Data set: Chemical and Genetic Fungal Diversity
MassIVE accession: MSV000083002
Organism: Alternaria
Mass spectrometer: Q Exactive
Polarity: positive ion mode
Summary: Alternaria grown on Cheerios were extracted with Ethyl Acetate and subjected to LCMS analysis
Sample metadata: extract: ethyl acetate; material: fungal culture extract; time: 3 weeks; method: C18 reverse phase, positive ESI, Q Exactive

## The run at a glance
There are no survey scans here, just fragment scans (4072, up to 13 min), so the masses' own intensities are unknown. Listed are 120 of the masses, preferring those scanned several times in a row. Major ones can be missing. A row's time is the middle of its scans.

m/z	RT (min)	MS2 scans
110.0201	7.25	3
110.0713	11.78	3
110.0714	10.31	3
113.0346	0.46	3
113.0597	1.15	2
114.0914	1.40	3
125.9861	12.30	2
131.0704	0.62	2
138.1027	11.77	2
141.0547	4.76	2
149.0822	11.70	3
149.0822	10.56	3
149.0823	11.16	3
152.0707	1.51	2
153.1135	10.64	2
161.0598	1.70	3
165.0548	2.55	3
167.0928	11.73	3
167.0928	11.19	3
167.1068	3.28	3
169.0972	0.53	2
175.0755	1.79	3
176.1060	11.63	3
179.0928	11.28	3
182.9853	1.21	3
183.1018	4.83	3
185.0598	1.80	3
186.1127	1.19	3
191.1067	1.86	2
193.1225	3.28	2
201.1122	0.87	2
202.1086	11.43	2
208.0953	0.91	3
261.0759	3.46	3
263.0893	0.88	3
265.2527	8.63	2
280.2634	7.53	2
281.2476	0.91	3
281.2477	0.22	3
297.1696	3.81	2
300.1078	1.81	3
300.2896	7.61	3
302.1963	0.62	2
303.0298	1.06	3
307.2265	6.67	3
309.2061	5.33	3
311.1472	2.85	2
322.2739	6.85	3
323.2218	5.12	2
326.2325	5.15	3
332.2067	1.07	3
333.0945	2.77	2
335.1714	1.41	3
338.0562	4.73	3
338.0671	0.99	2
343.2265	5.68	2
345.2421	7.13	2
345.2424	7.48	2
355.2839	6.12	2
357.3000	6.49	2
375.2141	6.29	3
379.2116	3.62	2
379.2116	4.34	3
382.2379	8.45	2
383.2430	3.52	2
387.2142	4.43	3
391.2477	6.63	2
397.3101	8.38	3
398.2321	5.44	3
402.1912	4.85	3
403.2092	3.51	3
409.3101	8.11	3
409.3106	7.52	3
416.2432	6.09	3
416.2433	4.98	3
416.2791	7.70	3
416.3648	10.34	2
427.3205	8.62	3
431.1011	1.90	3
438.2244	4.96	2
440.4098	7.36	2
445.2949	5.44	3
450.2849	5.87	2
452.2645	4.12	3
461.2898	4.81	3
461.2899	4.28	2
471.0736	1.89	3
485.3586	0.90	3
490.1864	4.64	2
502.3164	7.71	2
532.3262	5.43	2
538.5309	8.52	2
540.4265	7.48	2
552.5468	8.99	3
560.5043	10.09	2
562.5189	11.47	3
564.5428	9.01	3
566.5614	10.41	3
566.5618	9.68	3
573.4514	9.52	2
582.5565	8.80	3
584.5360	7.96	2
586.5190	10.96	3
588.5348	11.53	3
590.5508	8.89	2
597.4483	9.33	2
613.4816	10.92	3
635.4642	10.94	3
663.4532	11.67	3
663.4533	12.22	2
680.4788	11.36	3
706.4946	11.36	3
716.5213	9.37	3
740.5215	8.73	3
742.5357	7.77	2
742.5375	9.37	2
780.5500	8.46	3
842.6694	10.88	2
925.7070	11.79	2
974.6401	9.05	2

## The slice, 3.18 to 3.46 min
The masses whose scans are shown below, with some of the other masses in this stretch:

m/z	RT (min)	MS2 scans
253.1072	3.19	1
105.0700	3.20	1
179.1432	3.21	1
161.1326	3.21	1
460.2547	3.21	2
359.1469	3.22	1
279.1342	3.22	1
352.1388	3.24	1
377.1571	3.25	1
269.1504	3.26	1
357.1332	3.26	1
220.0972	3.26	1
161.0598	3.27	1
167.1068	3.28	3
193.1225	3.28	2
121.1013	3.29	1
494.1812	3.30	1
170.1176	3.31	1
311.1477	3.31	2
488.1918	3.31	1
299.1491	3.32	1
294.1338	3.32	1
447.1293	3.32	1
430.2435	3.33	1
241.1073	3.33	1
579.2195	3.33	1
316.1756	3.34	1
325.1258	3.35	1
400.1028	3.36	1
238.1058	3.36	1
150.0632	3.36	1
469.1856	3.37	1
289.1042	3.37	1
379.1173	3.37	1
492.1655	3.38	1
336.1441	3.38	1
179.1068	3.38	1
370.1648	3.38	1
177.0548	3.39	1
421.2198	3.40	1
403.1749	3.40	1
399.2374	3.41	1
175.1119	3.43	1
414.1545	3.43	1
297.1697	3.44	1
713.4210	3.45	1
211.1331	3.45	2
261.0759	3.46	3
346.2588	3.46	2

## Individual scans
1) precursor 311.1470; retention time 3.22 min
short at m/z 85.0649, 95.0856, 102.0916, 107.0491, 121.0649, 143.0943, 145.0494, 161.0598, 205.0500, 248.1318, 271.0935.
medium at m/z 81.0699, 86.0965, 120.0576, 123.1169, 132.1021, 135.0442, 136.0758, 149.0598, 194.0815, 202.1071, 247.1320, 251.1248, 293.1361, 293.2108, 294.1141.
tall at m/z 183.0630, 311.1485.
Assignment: Mass differences fit H2O to 293.1361, C2H4O2 to 251.1248, CH2O2 + H2O to 247.1320. Low-mass fragments fit 136.0758 C8H10NO+, 132.1021 C6H14NO2+, 123.1169 C9H15+, 121.0649 C8H9O+, 107.0491 C7H7O+, 102.0916 C5H12NO+, 95.0856 C7H11+, 86.0965 C5H12N+, 85.0649 C5H9O+, 81.0699 C6H9+. Often a marker: 86.0965 (leucine or isoleucine immonium); isomers are possible. Formula: undetermined. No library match.

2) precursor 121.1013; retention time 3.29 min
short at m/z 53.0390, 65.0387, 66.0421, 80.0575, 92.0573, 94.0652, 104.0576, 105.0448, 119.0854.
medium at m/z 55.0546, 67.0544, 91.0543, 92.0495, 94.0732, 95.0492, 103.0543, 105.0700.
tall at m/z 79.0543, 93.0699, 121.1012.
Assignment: The ion is C9H13+. Estimated probability 1.00.
Peak assignments: 105.0700 C8H9+ (loss of CH4) | 93.0699 C7H9+ (loss of C2H4) | 91.0543 C7H7+ (loss of C2H6) | 79.0543 C6H7+ (loss of C3H6) | 67.0544 C5H7+ (loss of C4H6) | 55.0546 C4H7+ (loss of C5H6)

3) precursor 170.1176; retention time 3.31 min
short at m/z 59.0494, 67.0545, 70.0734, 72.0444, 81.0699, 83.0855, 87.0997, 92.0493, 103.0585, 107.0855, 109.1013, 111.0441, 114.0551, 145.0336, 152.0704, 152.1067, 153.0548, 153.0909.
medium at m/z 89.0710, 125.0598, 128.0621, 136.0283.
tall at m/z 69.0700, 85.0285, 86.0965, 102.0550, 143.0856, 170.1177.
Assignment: The ion is C9H16NO2+. Estimated probability 0.99.
Peak assignments: 170.1177 precursor | 125.0598 C7H9O2+ (loss of C2H7N) | 114.0551 C5H8NO2+ (loss of C4H8) | 102.0550 C4H8NO2+ (loss of C5H8) | 86.0965 C5H12N+ (loss of C4H4O2) | 85.0285 C4H5O2+ (loss of C5H11N) | 69.0700 C5H9+

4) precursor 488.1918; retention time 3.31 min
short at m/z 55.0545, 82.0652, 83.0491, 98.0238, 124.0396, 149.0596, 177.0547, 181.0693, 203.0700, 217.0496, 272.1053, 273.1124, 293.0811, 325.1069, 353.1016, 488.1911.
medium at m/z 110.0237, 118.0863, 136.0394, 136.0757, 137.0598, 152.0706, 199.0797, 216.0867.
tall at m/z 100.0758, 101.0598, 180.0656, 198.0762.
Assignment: The ion is best explained as C25H30NO9+.
Peak assignments: 488.1911 precursor | 216.0867 C9H14NO5+ | 198.0762 C9H12NO4+ | 180.0656 C9H10NO3+ | 152.0706 C8H10NO2+ | 137.0598 C8H9O2+ | 136.0757 C8H10NO+ | 136.0394 C7H6NO2+ | 118.0863 C5H12NO2+ | 110.0237 C5H4NO2+ | 101.0598 C5H9O2+ | 100.0758 C5H10NO+ | 98.0238 C4H4NO2+

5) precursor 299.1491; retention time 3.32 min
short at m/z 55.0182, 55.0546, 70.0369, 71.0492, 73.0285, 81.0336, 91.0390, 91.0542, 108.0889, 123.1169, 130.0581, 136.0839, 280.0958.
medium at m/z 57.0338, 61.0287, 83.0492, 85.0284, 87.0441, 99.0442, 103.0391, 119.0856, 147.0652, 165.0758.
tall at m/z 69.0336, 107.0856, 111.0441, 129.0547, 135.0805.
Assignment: Likely formula C15H22O6 ([M+H]+, ion C15H23O6+). Estimated probability 0.98.
Peak assignments: 165.0758 C6H13O5+ | 147.0652 C6H11O4+ | 135.0805 C9H11O+ | 129.0547 C6H9O3+ | 119.0856 C9H11+ | 111.0441 C6H7O2+ | 107.0856 C8H11+ | 103.0391 C4H7O3+ | 99.0442 C5H7O2+ | 87.0441 C4H7O2+ | 85.0284 C4H5O2+ | 83.0492 C5H7O+ | 71.0492 C4H7O+ | 69.0336 C4H5O+ | 61.0287 C2H5O2+ | 57.0338 C3H5O+
Chance of each structure for C15H22O6 [M+H]+: Cc1ccc(C2OCC(O)C(C(O)C(O)CO)O2)cc1C, p=14% | Cc1ccc(C2OC(CO)C(O)C(C(O)CO)O2)cc1C, p=11% | Cc1ccc(C2OCC(O)C(C(O)C(O)CO)O2)c(C)c1, p=5% | something else, p=70%

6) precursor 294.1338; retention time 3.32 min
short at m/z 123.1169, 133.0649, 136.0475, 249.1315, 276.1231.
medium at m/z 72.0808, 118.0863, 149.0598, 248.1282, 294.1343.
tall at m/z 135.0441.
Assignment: Likely formula C15H19NO5 ([M+H]+, ion C15H20NO5+). Estimated probability 0.97. Likely class: Carboxylic acids and derivatives.
Peak assignments: 294.1343 precursor | 248.1282 C14H18NO3+ (loss of CH2O2) | 149.0598 C9H9O2+ | 135.0441 C8H7O2+ | 118.0863 C5H12NO2+ | 72.0808 C4H10N+
Chance of each structure for C15H19NO5 [M+H]+: CC(C)C(NC(=O)CCc1ccc2c(c1)OCO2)C(=O)O, p=45% | something else, p=55%

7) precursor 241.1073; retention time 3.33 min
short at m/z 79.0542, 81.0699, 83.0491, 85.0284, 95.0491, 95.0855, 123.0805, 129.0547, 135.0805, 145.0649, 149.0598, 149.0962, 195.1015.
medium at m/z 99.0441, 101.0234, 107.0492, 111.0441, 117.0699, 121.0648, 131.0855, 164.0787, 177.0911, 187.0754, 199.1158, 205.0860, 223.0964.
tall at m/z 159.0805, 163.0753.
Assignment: Likely formula C12H16O5 ([M+H]+, ion C12H17O5+). Estimated probability 0.91.
Peak assignments: 223.0964 C12H15O4+ (loss of H2O) | 205.0860 C12H13O3+ (loss of 2 H2O) | 187.0754 C12H11O2+ (loss of 3 H2O) | 177.0911 C11H13O2+ (loss of CH2O2 + H2O) | 163.0753 C10H11O2+ (loss of C2H6O3) | 159.0805 C11H11O+ | 145.0649 C10H9O+ | 135.0805 C9H11O+ | 131.0855 C10H11+ | 121.0648 C8H9O+ | 117.0699 C9H9+ | 111.0441 C6H7O2+ | 107.0492 C7H7O+ | 101.0234 C4H5O3+ | 99.0441 C5H7O2+ | 79.0542 C6H7+

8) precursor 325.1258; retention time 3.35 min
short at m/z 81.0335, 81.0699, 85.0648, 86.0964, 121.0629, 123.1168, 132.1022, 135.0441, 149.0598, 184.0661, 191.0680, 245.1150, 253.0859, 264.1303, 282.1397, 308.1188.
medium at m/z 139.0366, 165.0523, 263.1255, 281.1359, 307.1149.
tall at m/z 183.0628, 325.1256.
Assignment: Likely formula C14H22O7 ([M+Na]+, ion C14H22NaO7+). Estimated probability 0.99.
Peak assignments: 325.1256 precursor | 307.1149 C14H20NaO6+ (loss of H2O) | 281.1359 C13H22NaO5+ (loss of CO2) | 263.1255 C13H20NaO4+ (loss of CH2O3) | 191.0680 C9H12NaO3+ | 183.0628 C7H12NaO4+ | 165.0523 C7H10NaO3+ | 139.0366 C5H8NaO3+

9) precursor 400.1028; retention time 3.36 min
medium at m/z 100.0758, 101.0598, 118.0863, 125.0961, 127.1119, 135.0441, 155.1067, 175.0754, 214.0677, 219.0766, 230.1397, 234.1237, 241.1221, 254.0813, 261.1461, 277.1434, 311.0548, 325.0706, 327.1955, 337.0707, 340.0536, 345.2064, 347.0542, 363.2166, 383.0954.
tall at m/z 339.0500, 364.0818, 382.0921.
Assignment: Tentative composition C20H18NO8+. Estimated probability 0.59.
Peak assignments: 382.0921 C20H16NO7+ (loss of H2O) | 364.0818 C20H14NO6+ (loss of 2 H2O) | 347.0542 C20H11O6+ (loss of 2 H2O + NH3) | 339.0500 C18H11O7+ (loss of C2H7NO) | 337.0707 C19H13O6+ (loss of CH5NO2) | 325.0706 C18H13O6+ (loss of C2H5NO2) | 311.0548 C17H11O6+ (loss of C3H7NO2) | 254.0813 C15H12NO3+ | 175.0754 C11H11O2+ | 135.0441 C8H7O2+ | 101.0598 C5H9O2+ | 100.0758 C5H10NO+

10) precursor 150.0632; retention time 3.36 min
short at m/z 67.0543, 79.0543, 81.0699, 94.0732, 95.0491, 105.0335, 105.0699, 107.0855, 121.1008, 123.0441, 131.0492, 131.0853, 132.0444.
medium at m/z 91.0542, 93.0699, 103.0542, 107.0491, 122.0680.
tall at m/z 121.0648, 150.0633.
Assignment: Formula: undetermined. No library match.

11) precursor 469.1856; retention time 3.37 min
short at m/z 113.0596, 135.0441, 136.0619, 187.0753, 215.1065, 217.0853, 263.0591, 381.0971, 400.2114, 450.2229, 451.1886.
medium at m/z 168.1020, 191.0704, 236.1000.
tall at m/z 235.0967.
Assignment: The ion is C26H29O8+. Estimated probability 0.98.
Peak assignments: 235.0967 C13H15O4+ | 191.0704 C11H11O3+

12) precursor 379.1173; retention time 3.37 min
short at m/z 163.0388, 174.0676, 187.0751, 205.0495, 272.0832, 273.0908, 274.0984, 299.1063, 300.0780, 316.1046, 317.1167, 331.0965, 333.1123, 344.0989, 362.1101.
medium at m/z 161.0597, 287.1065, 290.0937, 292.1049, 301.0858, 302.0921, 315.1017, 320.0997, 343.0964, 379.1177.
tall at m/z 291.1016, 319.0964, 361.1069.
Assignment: The ion is C22H19O6+. Estimated probability 1.00.
Peak assignments: 379.1177 precursor | 361.1069 C22H17O5+ (loss of H2O) | 343.0964 C22H15O4+ (loss of 2 H2O) | 319.0964 C20H15O4+ (loss of C2H4O2) | 315.1017 C21H15O3+ (loss of CH2O2 + H2O) | 301.0858 C20H13O3+ (loss of C2H6O3) | 291.1016 C19H15O3+ (loss of C3H4O3) | 290.0937 C19H14O3+• | 287.1065 C20H15O2+ (loss of C2H4O4) | 161.0597 C10H9O2+

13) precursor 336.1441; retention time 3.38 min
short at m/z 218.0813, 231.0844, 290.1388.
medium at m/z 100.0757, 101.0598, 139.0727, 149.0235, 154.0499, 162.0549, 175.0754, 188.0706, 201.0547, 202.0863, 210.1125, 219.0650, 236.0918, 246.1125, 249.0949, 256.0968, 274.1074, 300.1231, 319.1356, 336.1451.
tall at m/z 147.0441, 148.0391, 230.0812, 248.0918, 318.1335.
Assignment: Likely formula C17H21NO6 ([M+H]+, ion C17H22NO6+). Estimated probability 0.90.
Peak assignments: 336.1451 precursor | 318.1335 C17H20NO5+ (loss of H2O) | 300.1231 C17H18NO4+ (loss of 2 H2O) | 274.1074 C15H16NO4+ (loss of C2H6O2) | 256.0968 C15H14NO3+ | 248.0918 C13H14NO4+ (loss of C4H8O2) | 246.1125 C14H16NO3+ (loss of C3H6O3) | 236.0918 C12H14NO4+ | 230.0812 C13H12NO3+ | 219.0650 C12H11O4+ | 218.0813 C12H12NO3+ | 210.1125 C11H16NO3+ | 202.0863 C12H12NO2+ | 201.0547 C12H9O3+ | 188.0706 C11H10NO2+ | 175.0754 C11H11O2+ | 162.0549 C9H8NO2+ | 154.0499 C7H8NO3+ | 149.0235 C8H5O3+ | 148.0391 C8H6NO2+ | 147.0441 C9H7O2+ | 101.0598 C5H9O2+ | 100.0757 C5H10NO+

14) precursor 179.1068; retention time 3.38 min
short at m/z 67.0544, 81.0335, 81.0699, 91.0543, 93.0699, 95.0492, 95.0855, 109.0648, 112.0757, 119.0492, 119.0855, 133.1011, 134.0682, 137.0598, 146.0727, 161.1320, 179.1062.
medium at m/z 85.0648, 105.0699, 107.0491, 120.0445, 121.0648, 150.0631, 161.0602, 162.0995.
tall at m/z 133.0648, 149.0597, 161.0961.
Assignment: The ion is C11H15O2+. Estimated probability 1.00.
Peak assignments: 179.1062 precursor | 161.0961 C11H13O+ (loss of H2O) | 149.0597 C9H9O2+ (loss of C2H6) | 137.0598 C8H9O2+ (loss of C3H6) | 133.0648 C9H9O+ (loss of C2H6O) | 121.0648 C8H9O+ (loss of C3H6O) | 107.0491 C7H7O+ (loss of C4H8O) | 105.0699 C8H9+ (loss of C3H6O2) | 85.0648 C5H9O+ (loss of C6H6O)

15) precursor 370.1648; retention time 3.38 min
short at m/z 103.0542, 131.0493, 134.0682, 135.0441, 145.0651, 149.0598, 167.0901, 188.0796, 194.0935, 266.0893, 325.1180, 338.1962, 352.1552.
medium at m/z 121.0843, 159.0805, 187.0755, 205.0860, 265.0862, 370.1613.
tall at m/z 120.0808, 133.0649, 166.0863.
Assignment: Likely formula C21H23NO5 ([M+H]+, ion C21H24NO5+). Estimated probability 0.97.
Peak assignments: 370.1613 precursor | 265.0862 C17H13O3+ | 205.0860 C12H13O3+ | 187.0755 C12H11O2+ | 166.0863 C9H12NO2+ | 159.0805 C11H11O+ | 149.0598 C9H9O2+ | 135.0441 C8H7O2+ | 133.0649 C9H9O+ | 120.0808 C8H10N+

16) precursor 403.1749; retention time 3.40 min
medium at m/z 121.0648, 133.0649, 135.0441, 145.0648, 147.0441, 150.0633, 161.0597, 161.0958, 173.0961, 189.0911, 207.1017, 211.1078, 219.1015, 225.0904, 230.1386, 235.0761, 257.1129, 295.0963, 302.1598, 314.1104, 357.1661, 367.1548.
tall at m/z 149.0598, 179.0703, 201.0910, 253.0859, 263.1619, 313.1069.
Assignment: Tentative composition C22H27O7+. Another ion of the same compound would help confirm this. Estimated probability 0.54.
Peak assignments: 367.1548 C22H23O5+ (loss of 2 H2O) | 313.1069 C18H17O5+ (loss of C4H10O2) | 253.0859 C16H13O3+ | 225.0904 C15H13O2+ | 219.1015 C13H15O3+ | 207.1017 C12H15O3+ | 201.0910 C13H13O2+ | 189.0911 C12H13O2+ | 179.0703 C10H11O3+ | 173.0961 C12H13O+ | 161.0958 C11H13O+ | 161.0597 C10H9O2+ | 149.0598 C9H9O2+ | 147.0441 C9H7O2+ | 145.0648 C10H9O+ | 135.0441 C8H7O2+ | 133.0649 C9H9O+ | 121.0648 C8H9O+

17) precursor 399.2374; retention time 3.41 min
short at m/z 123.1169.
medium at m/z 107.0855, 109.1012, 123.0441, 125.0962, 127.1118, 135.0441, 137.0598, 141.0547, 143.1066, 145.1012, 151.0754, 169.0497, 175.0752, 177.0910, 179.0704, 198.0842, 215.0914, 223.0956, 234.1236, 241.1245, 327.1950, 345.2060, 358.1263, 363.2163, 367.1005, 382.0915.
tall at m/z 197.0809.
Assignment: The ion is C21H35O7+. Estimated probability 0.98.
Peak assignments: 363.2163 C21H31O5+ (loss of 2 H2O) | 345.2060 C21H29O4+ (loss of 3 H2O) | 327.1950 C21H27O3+ | 223.0956 C12H15O4+ | 215.0914 C10H15O5+ | 197.0809 C10H13O4+ | 179.0704 C10H11O3+ | 177.0910 C11H13O2+ | 175.0752 C11H11O2+ | 169.0497 C8H9O4+ | 151.0754 C9H11O2+ | 145.1012 C11H13+ | 143.1066 C8H15O2+ | 141.0547 C7H9O3+ | 137.0598 C8H9O2+ | 135.0441 C8H7O2+ | 127.1118 C8H15O+ | 125.0962 C8H13O+ | 123.1169 C9H15+ | 123.0441 C7H7O2+ | 109.1012 C8H13+ | 107.0855 C8H11+

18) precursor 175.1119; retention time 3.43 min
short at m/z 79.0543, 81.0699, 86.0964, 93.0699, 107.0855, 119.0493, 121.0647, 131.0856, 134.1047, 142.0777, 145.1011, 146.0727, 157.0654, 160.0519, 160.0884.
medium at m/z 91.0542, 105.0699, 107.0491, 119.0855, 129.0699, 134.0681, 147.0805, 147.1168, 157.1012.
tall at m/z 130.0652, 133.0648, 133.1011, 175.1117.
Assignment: The ion is C12H15O+. Estimated probability 0.99.
Peak assignments: 175.1117 precursor | 157.1012 C12H13+ (loss of H2O) | 147.1168 C11H15+ (loss of CO) | 147.0805 C10H11O+ (loss of C2H4) | 133.1011 C10H13+ (loss of C2H2O) | 133.0648 C9H9O+ (loss of C3H6) | 131.0856 C10H11+ (loss of C2H4O) | 129.0699 C10H9+ (loss of C2H6O) | 119.0855 C9H11+ (loss of C3H4O) | 107.0491 C7H7O+ (loss of C5H8) | 105.0699 C8H9+ (loss of C4H6O) | 91.0542 C7H7+ (loss of C5H8O) | 81.0699 C6H9+ (loss of C6H6O)

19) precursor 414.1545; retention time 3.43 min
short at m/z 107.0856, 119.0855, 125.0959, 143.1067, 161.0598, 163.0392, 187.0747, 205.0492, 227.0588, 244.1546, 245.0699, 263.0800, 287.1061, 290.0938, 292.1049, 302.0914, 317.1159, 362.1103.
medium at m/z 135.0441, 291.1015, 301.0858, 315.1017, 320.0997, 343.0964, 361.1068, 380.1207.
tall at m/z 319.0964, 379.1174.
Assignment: Likely formula C22H20O7 ([M+NH4]+, ion C22H24NO7+). Estimated probability 0.99.
Peak assignments: 379.1174 C22H19O6+ (loss of H2O + NH3) | 361.1068 C22H17O5+ (loss of 2 H2O + NH3) | 343.0964 C22H15O4+ | 319.0964 C20H15O4+ | 315.1017 C21H15O3+ | 301.0858 C20H13O3+ | 291.1015 C19H15O3+ | 161.0598 C10H9O2+ | 135.0441 C8H7O2+

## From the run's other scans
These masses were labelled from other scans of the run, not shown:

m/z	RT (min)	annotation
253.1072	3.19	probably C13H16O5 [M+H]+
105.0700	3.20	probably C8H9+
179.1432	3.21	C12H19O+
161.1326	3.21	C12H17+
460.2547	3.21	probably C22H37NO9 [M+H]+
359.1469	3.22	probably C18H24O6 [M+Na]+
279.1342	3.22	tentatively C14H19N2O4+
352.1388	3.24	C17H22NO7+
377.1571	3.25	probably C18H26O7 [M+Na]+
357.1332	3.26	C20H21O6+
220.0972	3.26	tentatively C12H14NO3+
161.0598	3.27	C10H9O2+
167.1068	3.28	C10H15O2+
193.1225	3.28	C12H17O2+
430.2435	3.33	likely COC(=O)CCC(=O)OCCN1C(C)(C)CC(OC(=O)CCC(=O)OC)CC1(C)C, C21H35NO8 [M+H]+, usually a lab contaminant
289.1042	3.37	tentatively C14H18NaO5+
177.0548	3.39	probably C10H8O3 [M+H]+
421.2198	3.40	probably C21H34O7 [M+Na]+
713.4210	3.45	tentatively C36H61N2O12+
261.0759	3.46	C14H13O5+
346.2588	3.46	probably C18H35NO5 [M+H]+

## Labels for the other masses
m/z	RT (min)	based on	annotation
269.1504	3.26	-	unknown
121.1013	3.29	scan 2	C9H13+
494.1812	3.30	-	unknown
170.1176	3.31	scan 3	C9H16NO2+
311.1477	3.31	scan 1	unknown
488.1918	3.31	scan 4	C25H30NO9+
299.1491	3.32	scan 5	probably C15H22O6 [M+H]+
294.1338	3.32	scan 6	probably C15H19NO5 [M+H]+
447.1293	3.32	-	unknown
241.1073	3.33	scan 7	probably C12H16O5 [M+H]+
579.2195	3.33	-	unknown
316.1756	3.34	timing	probably [M+NH4]+ of the molecule that gives 299.1491 (C15H22O6)
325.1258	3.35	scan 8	probably C14H22O7 [M+Na]+
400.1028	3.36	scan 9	tentatively C20H18NO8+
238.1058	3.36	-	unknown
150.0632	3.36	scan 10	unknown
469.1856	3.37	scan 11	C26H29O8+
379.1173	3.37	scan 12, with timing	probably [M+H-H2O]+ of the molecule that gives 414.1545 (C22H20O7)
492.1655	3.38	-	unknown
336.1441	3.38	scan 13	probably C17H21NO6 [M+H]+
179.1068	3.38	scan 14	C11H15O2+
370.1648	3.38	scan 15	probably C21H23NO5 [M+H]+
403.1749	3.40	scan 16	tentatively C22H27O7+
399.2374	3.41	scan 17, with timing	probably [M+H]+ of the molecule that gives 421.2198 (C21H34O7)
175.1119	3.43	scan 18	C12H15O+
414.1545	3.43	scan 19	probably C22H20O7 [M+NH4]+
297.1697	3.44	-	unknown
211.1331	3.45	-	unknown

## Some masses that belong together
- At 3.32 min, 2 masses probably come from one molecule, C15H22O6: 299.1491 [M+H]+ and 316.1756 [M+NH4]+.
- At 3.40 min, 2 masses probably come from one molecule, C21H34O7: 421.2198 [M+Na]+ and 399.2374 [M+H]+.
- At 3.43 min, 2 masses probably come from one molecule, C22H20O7: 414.1545 [M+NH4]+ and 379.1173 [M+H-H2O]+.